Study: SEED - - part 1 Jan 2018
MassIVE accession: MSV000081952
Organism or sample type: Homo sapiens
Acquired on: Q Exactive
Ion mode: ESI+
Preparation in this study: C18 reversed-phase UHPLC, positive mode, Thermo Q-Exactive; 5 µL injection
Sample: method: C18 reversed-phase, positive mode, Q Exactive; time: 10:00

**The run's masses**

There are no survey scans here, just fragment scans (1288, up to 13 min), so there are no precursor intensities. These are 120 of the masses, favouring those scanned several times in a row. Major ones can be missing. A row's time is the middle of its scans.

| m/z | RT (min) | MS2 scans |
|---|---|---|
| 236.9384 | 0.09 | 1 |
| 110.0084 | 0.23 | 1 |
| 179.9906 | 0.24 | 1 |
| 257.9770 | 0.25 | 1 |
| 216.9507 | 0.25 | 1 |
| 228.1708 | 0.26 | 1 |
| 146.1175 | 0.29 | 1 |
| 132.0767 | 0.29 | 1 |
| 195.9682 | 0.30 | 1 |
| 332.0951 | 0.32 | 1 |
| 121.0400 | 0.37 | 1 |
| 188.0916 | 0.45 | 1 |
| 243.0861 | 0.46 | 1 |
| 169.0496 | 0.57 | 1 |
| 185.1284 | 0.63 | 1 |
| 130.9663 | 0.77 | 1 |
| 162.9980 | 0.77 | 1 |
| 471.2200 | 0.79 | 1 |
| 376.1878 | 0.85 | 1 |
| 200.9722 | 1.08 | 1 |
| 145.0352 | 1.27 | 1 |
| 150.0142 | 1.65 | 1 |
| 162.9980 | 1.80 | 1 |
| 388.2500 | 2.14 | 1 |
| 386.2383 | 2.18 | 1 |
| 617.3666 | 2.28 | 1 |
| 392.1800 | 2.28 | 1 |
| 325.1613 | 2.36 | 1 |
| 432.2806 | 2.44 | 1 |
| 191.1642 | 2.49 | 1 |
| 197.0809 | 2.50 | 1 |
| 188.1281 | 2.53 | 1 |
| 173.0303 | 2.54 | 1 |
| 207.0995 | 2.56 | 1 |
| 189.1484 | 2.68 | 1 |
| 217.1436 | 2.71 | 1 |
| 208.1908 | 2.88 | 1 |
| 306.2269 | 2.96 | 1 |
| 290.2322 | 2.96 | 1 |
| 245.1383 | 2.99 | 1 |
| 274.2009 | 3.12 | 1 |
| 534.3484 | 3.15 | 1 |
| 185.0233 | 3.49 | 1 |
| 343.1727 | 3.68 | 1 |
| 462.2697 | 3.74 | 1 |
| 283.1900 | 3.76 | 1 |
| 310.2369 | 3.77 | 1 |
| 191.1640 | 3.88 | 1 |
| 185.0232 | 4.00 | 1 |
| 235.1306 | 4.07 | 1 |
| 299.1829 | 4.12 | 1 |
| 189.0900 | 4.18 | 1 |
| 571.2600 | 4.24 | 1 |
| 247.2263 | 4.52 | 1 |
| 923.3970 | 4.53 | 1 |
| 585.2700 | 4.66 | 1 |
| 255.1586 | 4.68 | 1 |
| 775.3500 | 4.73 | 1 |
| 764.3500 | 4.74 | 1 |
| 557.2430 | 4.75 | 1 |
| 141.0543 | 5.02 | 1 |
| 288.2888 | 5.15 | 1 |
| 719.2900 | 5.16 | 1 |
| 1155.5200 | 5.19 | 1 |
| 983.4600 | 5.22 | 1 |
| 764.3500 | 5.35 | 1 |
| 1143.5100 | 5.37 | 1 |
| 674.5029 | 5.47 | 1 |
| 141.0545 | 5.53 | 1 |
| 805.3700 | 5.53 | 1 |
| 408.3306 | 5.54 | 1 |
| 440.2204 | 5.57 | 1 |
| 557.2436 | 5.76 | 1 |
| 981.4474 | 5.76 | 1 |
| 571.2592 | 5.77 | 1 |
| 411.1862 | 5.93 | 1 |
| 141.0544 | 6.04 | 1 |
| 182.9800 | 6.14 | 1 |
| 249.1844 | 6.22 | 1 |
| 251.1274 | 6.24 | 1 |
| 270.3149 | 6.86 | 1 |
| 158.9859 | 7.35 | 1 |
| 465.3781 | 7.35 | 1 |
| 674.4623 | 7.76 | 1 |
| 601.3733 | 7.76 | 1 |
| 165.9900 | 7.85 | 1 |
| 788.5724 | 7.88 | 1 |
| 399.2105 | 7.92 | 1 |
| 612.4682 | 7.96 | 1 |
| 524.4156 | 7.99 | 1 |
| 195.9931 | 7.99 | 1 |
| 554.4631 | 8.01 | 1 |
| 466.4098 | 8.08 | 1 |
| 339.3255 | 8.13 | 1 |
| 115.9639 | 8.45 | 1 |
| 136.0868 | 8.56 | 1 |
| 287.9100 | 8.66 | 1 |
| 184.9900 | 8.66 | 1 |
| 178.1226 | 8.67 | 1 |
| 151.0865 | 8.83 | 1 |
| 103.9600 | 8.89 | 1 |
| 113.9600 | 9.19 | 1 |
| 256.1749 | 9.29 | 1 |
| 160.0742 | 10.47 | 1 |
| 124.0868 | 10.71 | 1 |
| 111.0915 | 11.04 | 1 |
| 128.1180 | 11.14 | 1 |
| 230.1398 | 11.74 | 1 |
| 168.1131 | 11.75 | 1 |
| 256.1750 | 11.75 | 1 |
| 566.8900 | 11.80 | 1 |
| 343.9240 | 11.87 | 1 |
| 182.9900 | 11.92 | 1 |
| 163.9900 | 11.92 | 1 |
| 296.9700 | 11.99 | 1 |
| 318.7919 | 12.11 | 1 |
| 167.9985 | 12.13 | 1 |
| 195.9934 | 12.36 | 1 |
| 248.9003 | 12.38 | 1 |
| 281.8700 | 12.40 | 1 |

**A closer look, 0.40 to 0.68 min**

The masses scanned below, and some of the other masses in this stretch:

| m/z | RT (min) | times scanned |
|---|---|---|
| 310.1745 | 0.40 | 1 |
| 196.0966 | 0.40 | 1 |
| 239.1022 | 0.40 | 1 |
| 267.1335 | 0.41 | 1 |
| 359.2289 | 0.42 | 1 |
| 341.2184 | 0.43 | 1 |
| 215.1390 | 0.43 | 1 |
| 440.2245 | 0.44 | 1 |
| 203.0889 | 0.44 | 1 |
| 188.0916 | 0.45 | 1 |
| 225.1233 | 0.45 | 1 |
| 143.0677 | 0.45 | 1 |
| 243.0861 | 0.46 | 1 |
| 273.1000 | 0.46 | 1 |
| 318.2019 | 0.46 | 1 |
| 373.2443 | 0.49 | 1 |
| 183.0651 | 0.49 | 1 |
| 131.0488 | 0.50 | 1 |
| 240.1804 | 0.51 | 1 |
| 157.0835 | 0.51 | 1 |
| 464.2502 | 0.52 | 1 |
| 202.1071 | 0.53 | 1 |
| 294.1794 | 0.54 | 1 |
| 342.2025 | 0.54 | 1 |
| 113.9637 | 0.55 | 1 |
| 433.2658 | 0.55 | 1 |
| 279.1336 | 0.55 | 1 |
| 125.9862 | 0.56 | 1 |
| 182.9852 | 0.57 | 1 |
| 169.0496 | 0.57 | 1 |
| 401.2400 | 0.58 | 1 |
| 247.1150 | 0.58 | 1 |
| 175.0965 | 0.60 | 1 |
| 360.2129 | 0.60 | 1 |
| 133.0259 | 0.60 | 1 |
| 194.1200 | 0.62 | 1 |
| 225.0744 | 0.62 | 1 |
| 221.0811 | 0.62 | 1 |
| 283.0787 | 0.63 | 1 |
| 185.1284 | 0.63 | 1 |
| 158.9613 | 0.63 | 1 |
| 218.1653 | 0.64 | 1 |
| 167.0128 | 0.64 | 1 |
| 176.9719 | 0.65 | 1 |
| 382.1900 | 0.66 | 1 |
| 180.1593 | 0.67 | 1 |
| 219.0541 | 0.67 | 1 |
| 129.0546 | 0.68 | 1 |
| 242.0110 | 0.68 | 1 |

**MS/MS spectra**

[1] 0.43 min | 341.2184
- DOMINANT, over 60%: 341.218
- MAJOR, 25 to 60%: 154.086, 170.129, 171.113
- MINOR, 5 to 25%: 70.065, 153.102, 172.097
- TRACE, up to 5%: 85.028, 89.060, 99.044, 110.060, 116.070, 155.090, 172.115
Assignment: Composition C16H29N4O4+; not identified further. Another ion of the same compound would help confirm this.
Peaks: 70.065 = C4H8N+; 85.028 = C4H5O2+; 116.070 = C5H10NO2+; 153.102 = C8H13N2O+; 154.086 = C8H12NO2+; 170.129 = C8H16N3O+; 171.113 = C8H15N2O2+; 172.097 = C8H14NO3+; 341.218 = C16H29N4O4+ (precursor)

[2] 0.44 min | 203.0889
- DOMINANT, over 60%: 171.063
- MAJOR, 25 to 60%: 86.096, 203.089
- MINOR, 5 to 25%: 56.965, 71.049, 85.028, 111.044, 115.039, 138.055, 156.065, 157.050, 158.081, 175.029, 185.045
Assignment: Losses from the precursor: CH4O to 171.063. No confident formula. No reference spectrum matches.

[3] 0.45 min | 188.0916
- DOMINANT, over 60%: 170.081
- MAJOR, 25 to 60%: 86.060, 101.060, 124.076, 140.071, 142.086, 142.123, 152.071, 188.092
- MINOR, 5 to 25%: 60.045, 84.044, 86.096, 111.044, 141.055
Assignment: Composition C8H14NO4+; not identified further.
Peaks: 60.045 = C2H6NO+; 84.044 = C4H6NO+; 86.060 = C4H8NO+; 86.096 = C5H12N+; 101.060 = C5H9O2+; 111.044 = C6H7O2+; 124.076 = C7H10NO+; 140.071 = C7H10NO2+; 141.055 = C7H9O3+; 142.086 = C7H12NO2+; 152.071 = C8H10NO2+; 170.081 = C8H12NO3+; 188.092 = C8H14NO4+ (precursor)

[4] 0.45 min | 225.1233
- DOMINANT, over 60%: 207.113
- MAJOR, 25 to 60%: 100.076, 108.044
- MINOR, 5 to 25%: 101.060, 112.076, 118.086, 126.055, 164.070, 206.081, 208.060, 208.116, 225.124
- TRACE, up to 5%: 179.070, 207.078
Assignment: Composition C11H17N2O3+; not identified further.
Peaks: 100.076 = C5H10NO+; 101.060 = C5H9O2+; 108.044 = C6H6NO+; 112.076 = C6H10NO+; 118.086 = C5H12NO2+; 126.055 = C6H8NO2+; 164.070 = C9H10NO2+; 207.113 = C11H15N2O2+; 225.124 = C11H17N2O3+ (precursor)

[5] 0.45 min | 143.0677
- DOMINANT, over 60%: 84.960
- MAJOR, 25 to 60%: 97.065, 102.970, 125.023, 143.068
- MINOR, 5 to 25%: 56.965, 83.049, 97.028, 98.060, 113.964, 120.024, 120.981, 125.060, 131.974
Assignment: No confident formula. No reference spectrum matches.

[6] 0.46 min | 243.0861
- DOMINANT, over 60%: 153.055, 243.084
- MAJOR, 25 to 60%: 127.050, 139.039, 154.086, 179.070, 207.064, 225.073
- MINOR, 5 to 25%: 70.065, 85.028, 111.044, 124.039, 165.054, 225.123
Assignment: Losses from the precursor: CH2O2 + H2O to 179.070, C5H8O4 to 111.044. Low-mass fragments fit 127.050 C5H7N2O2+, 111.044 C6H7O2+, 85.028 C4H5O2+, 70.065 C4H8N+. Often a marker: 70.065 (proline immonium); isomers are possible. No confident formula. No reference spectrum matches.

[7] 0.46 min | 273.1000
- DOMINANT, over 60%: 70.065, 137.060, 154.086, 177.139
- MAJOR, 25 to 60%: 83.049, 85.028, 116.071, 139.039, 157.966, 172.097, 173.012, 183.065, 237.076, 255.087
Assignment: Ranked ion formulas (unconfirmed): C11H18N2O4P+, score 0.88. If right, neutral C11H17N2O4P, [M+H]+. Under C11H18N2O4P+: assigned ions: 177.139 C11H17N2+, 173.012 C5H6N2O3P+, 83.049 C5H7O+, 70.065 C4H8N+. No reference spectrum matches.

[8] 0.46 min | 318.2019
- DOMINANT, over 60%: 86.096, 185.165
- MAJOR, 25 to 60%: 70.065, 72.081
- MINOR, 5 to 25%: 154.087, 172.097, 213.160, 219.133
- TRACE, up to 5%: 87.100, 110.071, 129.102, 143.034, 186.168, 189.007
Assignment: C14H28N3O5+; most likely C14H27N3O5 as [M+H]+. No structure assigned. Likely class: Polypeptides.
Peaks: 70.065 = C4H8N+; 72.081 = C4H10N+; 86.096 = C5H12N+; 154.087 = C8H12NO2+; 172.097 = C8H14NO3+; 185.165 = C10H21N2O+; 213.160 = C11H21N2O2+; 219.133 = C9H19N2O4+
Ranked candidates for C14H27N3O5 [M+H]+: Val-Ile-Ser, CCC(C)C(NC(=O)C(N)C(C)C)C(=O)NC(CO)C(=O)O, p=13%; Val-Leu-Ser, CC(C)CC(NC(=O)C(N)C(C)C)C(=O)NC(CO)C(=O)O, p=6%; Ile-Val-Ser, CCC(C)C(N)C(=O)NC(C(=O)NC(CO)C(=O)O)C(C)C, p=6%; Leu-Val-Ser, CC(C)CC(N)C(=O)NC(C(=O)NC(CO)C(=O)O)C(C)C, p=3%; other, p=72%

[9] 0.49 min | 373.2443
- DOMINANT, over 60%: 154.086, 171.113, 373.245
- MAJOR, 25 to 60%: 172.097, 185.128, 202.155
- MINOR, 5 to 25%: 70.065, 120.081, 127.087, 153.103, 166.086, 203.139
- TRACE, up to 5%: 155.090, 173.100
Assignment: Tentative composition C17H33N4O5+.
Peaks: 70.065 = C4H8N+; 120.081 = C8H10N+; 127.087 = C6H11N2O+; 153.103 = C8H13N2O+; 154.086 = C8H12NO2+; 166.086 = C9H12NO2+; 171.113 = C8H15N2O2+; 172.097 = C8H14NO3+; 185.128 = C9H17N2O2+; 202.155 = C9H20N3O2+; 203.139 = C9H19N2O3+; 373.245 = C17H33N4O5+ (precursor)

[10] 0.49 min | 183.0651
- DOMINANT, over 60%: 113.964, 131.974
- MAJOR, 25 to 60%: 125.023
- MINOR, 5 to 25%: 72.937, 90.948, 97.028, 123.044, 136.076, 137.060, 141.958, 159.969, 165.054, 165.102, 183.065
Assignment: C9H11O4+; most likely C9H10O4 as [M+H]+. No structure assigned. Much of the strong signal is not assigned to this ion.

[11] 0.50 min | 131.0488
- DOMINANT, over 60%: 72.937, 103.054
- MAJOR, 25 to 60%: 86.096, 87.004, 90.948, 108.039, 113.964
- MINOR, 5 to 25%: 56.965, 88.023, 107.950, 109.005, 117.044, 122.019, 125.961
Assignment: Losses from the precursor: CO to 103.054. Low-mass fragments fit 117.044 C7H5N2+, 103.054 C8H7+. No confident formula. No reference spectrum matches.

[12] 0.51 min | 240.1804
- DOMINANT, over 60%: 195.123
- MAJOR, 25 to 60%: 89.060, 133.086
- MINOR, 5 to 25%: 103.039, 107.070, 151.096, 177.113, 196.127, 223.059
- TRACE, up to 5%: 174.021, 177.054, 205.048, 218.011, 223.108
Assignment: Likely 3,6,9,12-Tetraoxatetradecan-1-ol, CCOCCOCCOCCOCCO (C10H22O5, [M+NH4]+). Likely class: Organooxygen compounds.
Peaks: 89.060 = C4H9O2+; 103.039 = C4H7O3+; 107.070 = C4H11O3+ (*OCCOCCO); 151.096 = C6H15O4+ (*OCCOCCOCCO); 177.113 = C8H17O4+; 195.123 = C8H19O5+
Ranked candidates for C10H22O5 [M+NH4]+: 3,6,9,12-Tetraoxatetradecan-1-ol, CCOCCOCCOCCOCCO, p=71%; other, p=29%

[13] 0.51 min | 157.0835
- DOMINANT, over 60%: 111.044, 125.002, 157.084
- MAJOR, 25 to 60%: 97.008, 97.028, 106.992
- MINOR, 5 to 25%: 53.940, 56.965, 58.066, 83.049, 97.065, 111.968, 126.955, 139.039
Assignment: Tentative composition C6H14NaO3+. Much of the strong signal is not assigned to this ion.

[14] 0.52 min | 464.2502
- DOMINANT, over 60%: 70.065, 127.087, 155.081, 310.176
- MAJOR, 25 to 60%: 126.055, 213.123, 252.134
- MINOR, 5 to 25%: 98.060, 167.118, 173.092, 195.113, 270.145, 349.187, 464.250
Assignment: [M+H]+ of C22H33N5O6; probably NCC(=O)N1CCCC1C(=O)N1CCCC1C(=O)N1CCCC1C(=O)N1CCCC1C(=O)O or a near isomer. Likely class: Polypeptides.
Peaks: 70.065 = C4H8N+; 98.060 = C5H8NO+; 126.055 = C6H8NO2+; 127.087 = C6H11N2O+; 155.081 = C7H11N2O2+; 167.118 = C9H15N2O+; 173.092 = C7H13N2O3+; 195.113 = C10H15N2O2+; 213.123 = C10H17N2O3+; 252.134 = C12H18N3O3+; 270.145 = C12H20N3O4+; 310.176 = C15H24N3O4+; 349.187 = C17H25N4O4+; 464.250 = C22H34N5O6+ (precursor)

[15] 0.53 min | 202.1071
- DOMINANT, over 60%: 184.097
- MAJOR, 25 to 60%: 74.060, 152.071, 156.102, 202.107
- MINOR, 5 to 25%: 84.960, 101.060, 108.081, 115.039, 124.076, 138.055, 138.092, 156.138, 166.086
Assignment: Composition C9H16NO4+; not identified further.
Peaks: 74.060 = C3H8NO+; 101.060 = C5H9O2+; 108.081 = C7H10N+; 115.039 = C5H7O3+; 124.076 = C7H10NO+; 138.055 = C7H8NO2+; 138.092 = C8H12NO+; 152.071 = C8H10NO2+; 156.102 = C8H14NO2+; 166.086 = C9H12NO2+; 184.097 = C9H14NO3+; 202.107 = C9H16NO4+ (precursor)

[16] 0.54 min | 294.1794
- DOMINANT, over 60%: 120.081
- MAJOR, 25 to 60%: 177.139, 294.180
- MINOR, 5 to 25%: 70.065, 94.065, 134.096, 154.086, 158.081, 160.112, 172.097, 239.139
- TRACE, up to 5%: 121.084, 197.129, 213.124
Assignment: Tentative composition C15H24N3O3+. A better scan would help confirm this.
Peaks: 70.065 = C4H8N+; 94.065 = C6H8N+; 120.081 = C8H10N+; 134.096 = C9H12N+; 154.086 = C8H12NO2+; 158.081 = C7H12NO3+; 160.112 = C11H14N+; 172.097 = C8H14NO3+; 177.139 = C11H17N2+; 197.129 = C10H17N2O2+; 213.124 = C10H17N2O3+; 239.139 = C12H19N2O3+; 294.180 = C15H24N3O3+ (precursor)
Ranked candidates for C15H23N3O3 [M+H]+: Lysylphenylalanine, NCCCCC(N)C(=O)NC(Cc1ccccc1)C(=O)O, p=31%; phenylalanyllysine, NCCCCC(NC(=O)C(N)Cc1ccccc1)C(=O)O, p=3%; other, p=66%

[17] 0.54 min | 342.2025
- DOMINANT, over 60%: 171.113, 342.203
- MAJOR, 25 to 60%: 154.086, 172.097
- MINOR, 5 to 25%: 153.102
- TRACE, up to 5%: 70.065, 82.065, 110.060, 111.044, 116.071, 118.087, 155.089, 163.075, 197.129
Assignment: Tentative composition C16H28N3O5+.
Peaks: 70.065 = C4H8N+; 153.102 = C8H13N2O+; 154.086 = C8H12NO2+; 171.113 = C8H15N2O2+; 172.097 = C8H14NO3+; 342.203 = C16H28N3O5+ (precursor)

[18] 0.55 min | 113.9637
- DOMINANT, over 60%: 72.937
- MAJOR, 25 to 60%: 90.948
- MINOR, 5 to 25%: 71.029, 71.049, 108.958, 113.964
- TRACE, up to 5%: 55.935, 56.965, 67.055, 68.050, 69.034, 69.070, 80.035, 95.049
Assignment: Likely iron adduct ion: FeC2H4NO+.

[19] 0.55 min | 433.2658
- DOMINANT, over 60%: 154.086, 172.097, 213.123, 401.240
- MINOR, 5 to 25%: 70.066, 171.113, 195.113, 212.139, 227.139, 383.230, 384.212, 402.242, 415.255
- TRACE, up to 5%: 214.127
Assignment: Tentative composition C19H37N4O7+.
Peaks: 70.066 = C4H8N+; 154.086 = C8H12NO2+; 171.113 = C8H15N2O2+; 172.097 = C8H14NO3+; 195.113 = C10H15N2O2+; 212.139 = C10H18N3O2+; 213.123 = C10H17N2O3+; 227.139 = C11H19N2O3+; 383.230 = C18H31N4O5+; 384.212 = C18H30N3O6+; 401.240 = C18H33N4O6+; 415.255 = C19H35N4O6+

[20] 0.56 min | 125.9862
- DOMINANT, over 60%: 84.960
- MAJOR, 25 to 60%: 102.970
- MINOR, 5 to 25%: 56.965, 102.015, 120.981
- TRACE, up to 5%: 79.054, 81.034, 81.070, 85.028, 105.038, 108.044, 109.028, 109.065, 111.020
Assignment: Likely calcium adduct ion: CaC3H4NO2+.

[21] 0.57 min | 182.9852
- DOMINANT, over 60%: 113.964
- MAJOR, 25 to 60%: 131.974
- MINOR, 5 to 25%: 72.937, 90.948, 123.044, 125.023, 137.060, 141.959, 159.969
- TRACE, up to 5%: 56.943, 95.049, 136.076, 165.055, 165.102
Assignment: Likely inorganic or metal-containing ion.

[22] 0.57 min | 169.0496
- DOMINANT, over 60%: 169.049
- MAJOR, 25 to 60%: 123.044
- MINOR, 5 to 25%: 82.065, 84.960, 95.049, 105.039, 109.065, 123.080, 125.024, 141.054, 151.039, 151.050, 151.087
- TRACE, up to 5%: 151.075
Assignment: Composition C8H9O4+; not identified further.
Peaks: 95.049 = C6H7O+; 123.044 = C7H7O2+; 125.024 = C6H5O3+; 141.054 = C7H9O3+; 151.039 = C8H7O3+; 169.049 = C8H9O4+ (precursor)

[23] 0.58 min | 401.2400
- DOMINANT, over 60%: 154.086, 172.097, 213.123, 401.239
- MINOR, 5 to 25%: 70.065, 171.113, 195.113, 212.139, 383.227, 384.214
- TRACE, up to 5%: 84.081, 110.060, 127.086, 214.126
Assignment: Tentative composition C18H33N4O6+.
Peaks: 70.065 = C4H8N+; 154.086 = C8H12NO2+; 171.113 = C8H15N2O2+; 172.097 = C8H14NO3+; 195.113 = C10H15N2O2+; 212.139 = C10H18N3O2+; 213.123 = C10H17N2O3+; 383.227 = C18H31N4O5+; 384.214 = C18H30N3O6+; 401.239 = C18H33N4O6+ (precursor)

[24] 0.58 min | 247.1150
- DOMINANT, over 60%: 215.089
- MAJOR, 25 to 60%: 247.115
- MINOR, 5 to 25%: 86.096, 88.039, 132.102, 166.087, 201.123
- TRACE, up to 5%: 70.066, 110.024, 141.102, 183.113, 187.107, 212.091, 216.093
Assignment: Losses from the precursor: CH4O to 215.089. Low-mass fragments fit 88.039 C3H6NO2+, 86.096 C5H12N+. Often a marker: 86.096 (leucine or isoleucine immonium); isomers are possible. No confident formula. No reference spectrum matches.

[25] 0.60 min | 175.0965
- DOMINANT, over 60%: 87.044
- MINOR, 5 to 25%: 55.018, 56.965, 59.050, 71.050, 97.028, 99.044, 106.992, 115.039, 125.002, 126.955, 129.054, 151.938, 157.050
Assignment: C8H15O4+; most likely C8H14O4 as [M+H]+. No structure assigned.
Peaks: 55.018 = C3H3O+; 59.050 = C3H7O+; 71.050 = C4H7O+; 87.044 = C4H7O2+; 97.028 = C5H5O2+; 99.044 = C5H7O2+; 115.039 = C5H7O3+; 129.054 = C6H9O3+

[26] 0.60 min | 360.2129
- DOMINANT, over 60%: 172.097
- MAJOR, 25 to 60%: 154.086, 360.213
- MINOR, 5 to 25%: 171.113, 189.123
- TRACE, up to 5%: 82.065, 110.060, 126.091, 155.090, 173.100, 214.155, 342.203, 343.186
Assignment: Tentative composition C16H30N3O6+.
Peaks: 154.086 = C8H12NO2+; 171.113 = C8H15N2O2+; 172.097 = C8H14NO3+; 189.123 = C8H17N2O3+; 342.203 = C16H28N3O5+; 343.186 = C16H27N2O6+; 360.213 = C16H30N3O6+ (precursor)

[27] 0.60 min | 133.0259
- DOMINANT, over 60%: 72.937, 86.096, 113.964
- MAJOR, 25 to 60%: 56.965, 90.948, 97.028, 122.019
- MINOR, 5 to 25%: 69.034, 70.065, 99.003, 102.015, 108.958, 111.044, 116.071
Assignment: Low-mass fragments fit 69.034 C4H5O+. No confident formula. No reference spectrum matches.

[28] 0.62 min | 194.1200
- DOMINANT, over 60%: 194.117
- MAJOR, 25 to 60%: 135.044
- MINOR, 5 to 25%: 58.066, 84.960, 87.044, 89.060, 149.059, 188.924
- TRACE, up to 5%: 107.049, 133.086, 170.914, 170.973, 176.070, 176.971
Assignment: C11H16NO2+; most likely C11H15NO2 as [M+H]+. No structure assigned.
Peaks: 58.066 = C3H8N+; 87.044 = C4H7O2+; 107.049 = C7H7O+; 135.044 = C8H7O2+; 149.059 = C9H9O2+; 194.117 = C11H16NO2+ (precursor)
Ranked candidates for C11H15NO2 [M+H]+: Butyl 4-aminobenzoate, CCCCOC(=O)c1ccc(N)cc1, p=20%; pentyl pyridine-4-carboxylate, CCCCCOC(=O)c1ccncc1, p=4%; other, p=76%

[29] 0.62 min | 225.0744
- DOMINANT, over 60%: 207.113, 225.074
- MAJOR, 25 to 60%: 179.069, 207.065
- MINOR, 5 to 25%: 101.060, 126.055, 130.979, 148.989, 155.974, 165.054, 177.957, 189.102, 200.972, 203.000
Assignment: Losses from the precursor: H2O to 207.065, CH2O2 to 179.069, C2H4O2 to 165.054. No confident formula. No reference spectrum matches.

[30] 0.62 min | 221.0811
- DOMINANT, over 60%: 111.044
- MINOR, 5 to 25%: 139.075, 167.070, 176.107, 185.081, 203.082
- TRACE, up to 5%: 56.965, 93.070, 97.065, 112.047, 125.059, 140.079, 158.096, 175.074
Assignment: Possibly a dimer of the ion at 111.044. Ranked ion formulas (unconfirmed): C12H13O4+, score 0.89. Under C12H13O4+: fragments: 167.070 C9H11O3+, 139.075 C8H11O2+, 111.044 C6H7O2+. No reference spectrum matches.

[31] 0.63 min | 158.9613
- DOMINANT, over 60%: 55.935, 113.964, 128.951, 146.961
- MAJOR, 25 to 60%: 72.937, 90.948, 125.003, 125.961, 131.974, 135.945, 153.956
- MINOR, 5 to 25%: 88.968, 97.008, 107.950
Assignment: Likely salt cluster ion.

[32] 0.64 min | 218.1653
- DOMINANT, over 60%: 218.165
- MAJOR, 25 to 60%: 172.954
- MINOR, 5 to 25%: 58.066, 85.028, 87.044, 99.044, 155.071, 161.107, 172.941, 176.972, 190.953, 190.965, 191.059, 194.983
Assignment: Low-mass fragments fit 161.107 C10H13N2+, 58.066 C3H8N+. No confident formula. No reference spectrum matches.

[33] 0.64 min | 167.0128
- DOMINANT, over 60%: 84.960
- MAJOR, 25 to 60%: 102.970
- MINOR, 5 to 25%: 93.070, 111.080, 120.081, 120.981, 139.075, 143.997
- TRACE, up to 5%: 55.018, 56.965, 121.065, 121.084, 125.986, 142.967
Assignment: Likely calcium adduct ion: CaC5H7N2O2+. A better scan would help confirm this.

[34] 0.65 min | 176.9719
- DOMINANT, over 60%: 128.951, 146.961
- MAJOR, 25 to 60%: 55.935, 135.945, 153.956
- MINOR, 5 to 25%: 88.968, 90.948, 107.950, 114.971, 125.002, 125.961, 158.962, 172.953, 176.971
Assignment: Likely inorganic or metal-containing ion.

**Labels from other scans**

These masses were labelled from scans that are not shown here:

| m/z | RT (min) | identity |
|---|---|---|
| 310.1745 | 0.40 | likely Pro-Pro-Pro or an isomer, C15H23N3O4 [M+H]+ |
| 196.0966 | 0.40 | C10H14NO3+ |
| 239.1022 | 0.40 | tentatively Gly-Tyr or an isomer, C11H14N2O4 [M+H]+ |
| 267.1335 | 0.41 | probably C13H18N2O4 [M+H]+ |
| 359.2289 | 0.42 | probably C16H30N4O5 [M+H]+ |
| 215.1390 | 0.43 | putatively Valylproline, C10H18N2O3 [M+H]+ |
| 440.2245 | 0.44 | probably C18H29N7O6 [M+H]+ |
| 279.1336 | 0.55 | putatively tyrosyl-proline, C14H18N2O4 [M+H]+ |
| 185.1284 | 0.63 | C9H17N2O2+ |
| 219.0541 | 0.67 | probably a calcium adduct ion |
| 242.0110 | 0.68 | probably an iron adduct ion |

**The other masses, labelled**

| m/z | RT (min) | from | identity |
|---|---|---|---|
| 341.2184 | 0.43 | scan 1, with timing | probably [M+H-H2O]+ of the molecule that gives 359.2289 (C16H30N4O5) |
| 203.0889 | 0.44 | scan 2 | unknown |
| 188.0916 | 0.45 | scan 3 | C8H14NO4+ |
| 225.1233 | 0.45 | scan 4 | C11H17N2O3+ |
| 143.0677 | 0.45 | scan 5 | unknown |
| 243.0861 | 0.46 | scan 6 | unknown |
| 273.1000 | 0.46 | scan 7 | unknown |
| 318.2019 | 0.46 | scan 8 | probably C14H27N3O5 [M+H]+ |
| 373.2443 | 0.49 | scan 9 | tentatively C17H33N4O5+ |
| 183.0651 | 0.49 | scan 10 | probably C9H10O4 [M+H]+ (the spectrum may be mixed) |
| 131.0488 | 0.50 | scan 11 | unknown |
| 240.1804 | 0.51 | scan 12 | likely 3,6,9,12-Tetraoxatetradecan-1-ol, C10H22O5 [M+NH4]+, usually a lab contaminant |
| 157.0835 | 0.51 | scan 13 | tentatively C6H14NaO3+ (the spectrum may be mixed) |
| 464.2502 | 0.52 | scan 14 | likely NCC(=O)N1CCCC1C(=O)N1CCCC1C(=O)N1CCCC1C(=O)N1CCCC1C(=O)O or an isomer, C22H33N5O6 [M+H]+ |
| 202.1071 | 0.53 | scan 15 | C9H16NO4+ |
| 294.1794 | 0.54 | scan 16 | tentatively C15H24N3O3+ |
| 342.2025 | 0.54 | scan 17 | tentatively C16H28N3O5+ |
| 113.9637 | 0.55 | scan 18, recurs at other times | probably an iron adduct ion (perhaps background, or a peak's tail) |
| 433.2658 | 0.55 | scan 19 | tentatively C19H37N4O7+ |
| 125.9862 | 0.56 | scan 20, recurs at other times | probably a calcium adduct ion (perhaps background, or a peak's tail) |
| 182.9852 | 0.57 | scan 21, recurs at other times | probably an inorganic or metal-containing ion (perhaps background, or a peak's tail) |
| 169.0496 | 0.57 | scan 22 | C8H9O4+ |
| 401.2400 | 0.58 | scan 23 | tentatively C18H33N4O6+ |
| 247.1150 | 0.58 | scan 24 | unknown |
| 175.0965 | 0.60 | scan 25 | probably C8H14O4 [M+H]+ |
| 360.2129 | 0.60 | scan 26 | tentatively C16H30N3O6+ |
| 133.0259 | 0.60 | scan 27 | unknown |
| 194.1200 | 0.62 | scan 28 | probably C11H15NO2 [M+H]+ |
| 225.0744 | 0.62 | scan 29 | unknown |
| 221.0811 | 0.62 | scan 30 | unknown |
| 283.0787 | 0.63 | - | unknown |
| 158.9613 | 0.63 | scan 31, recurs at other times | probably a salt cluster ion (perhaps background, or a peak's tail) |
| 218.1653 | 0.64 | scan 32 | unknown |
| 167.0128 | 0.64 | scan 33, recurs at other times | probably a calcium adduct ion (perhaps background, or a peak's tail) |
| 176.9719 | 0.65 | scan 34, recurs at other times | probably an inorganic or metal-containing ion (perhaps background, or a peak's tail) |
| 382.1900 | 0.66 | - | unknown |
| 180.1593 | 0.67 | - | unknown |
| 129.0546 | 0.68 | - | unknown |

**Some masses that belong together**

- At 0.42 min, 2 masses probably come from one molecule, C16H30N4O5: 359.2289 [M+H]+ and 341.2184 [M+H-H2O]+.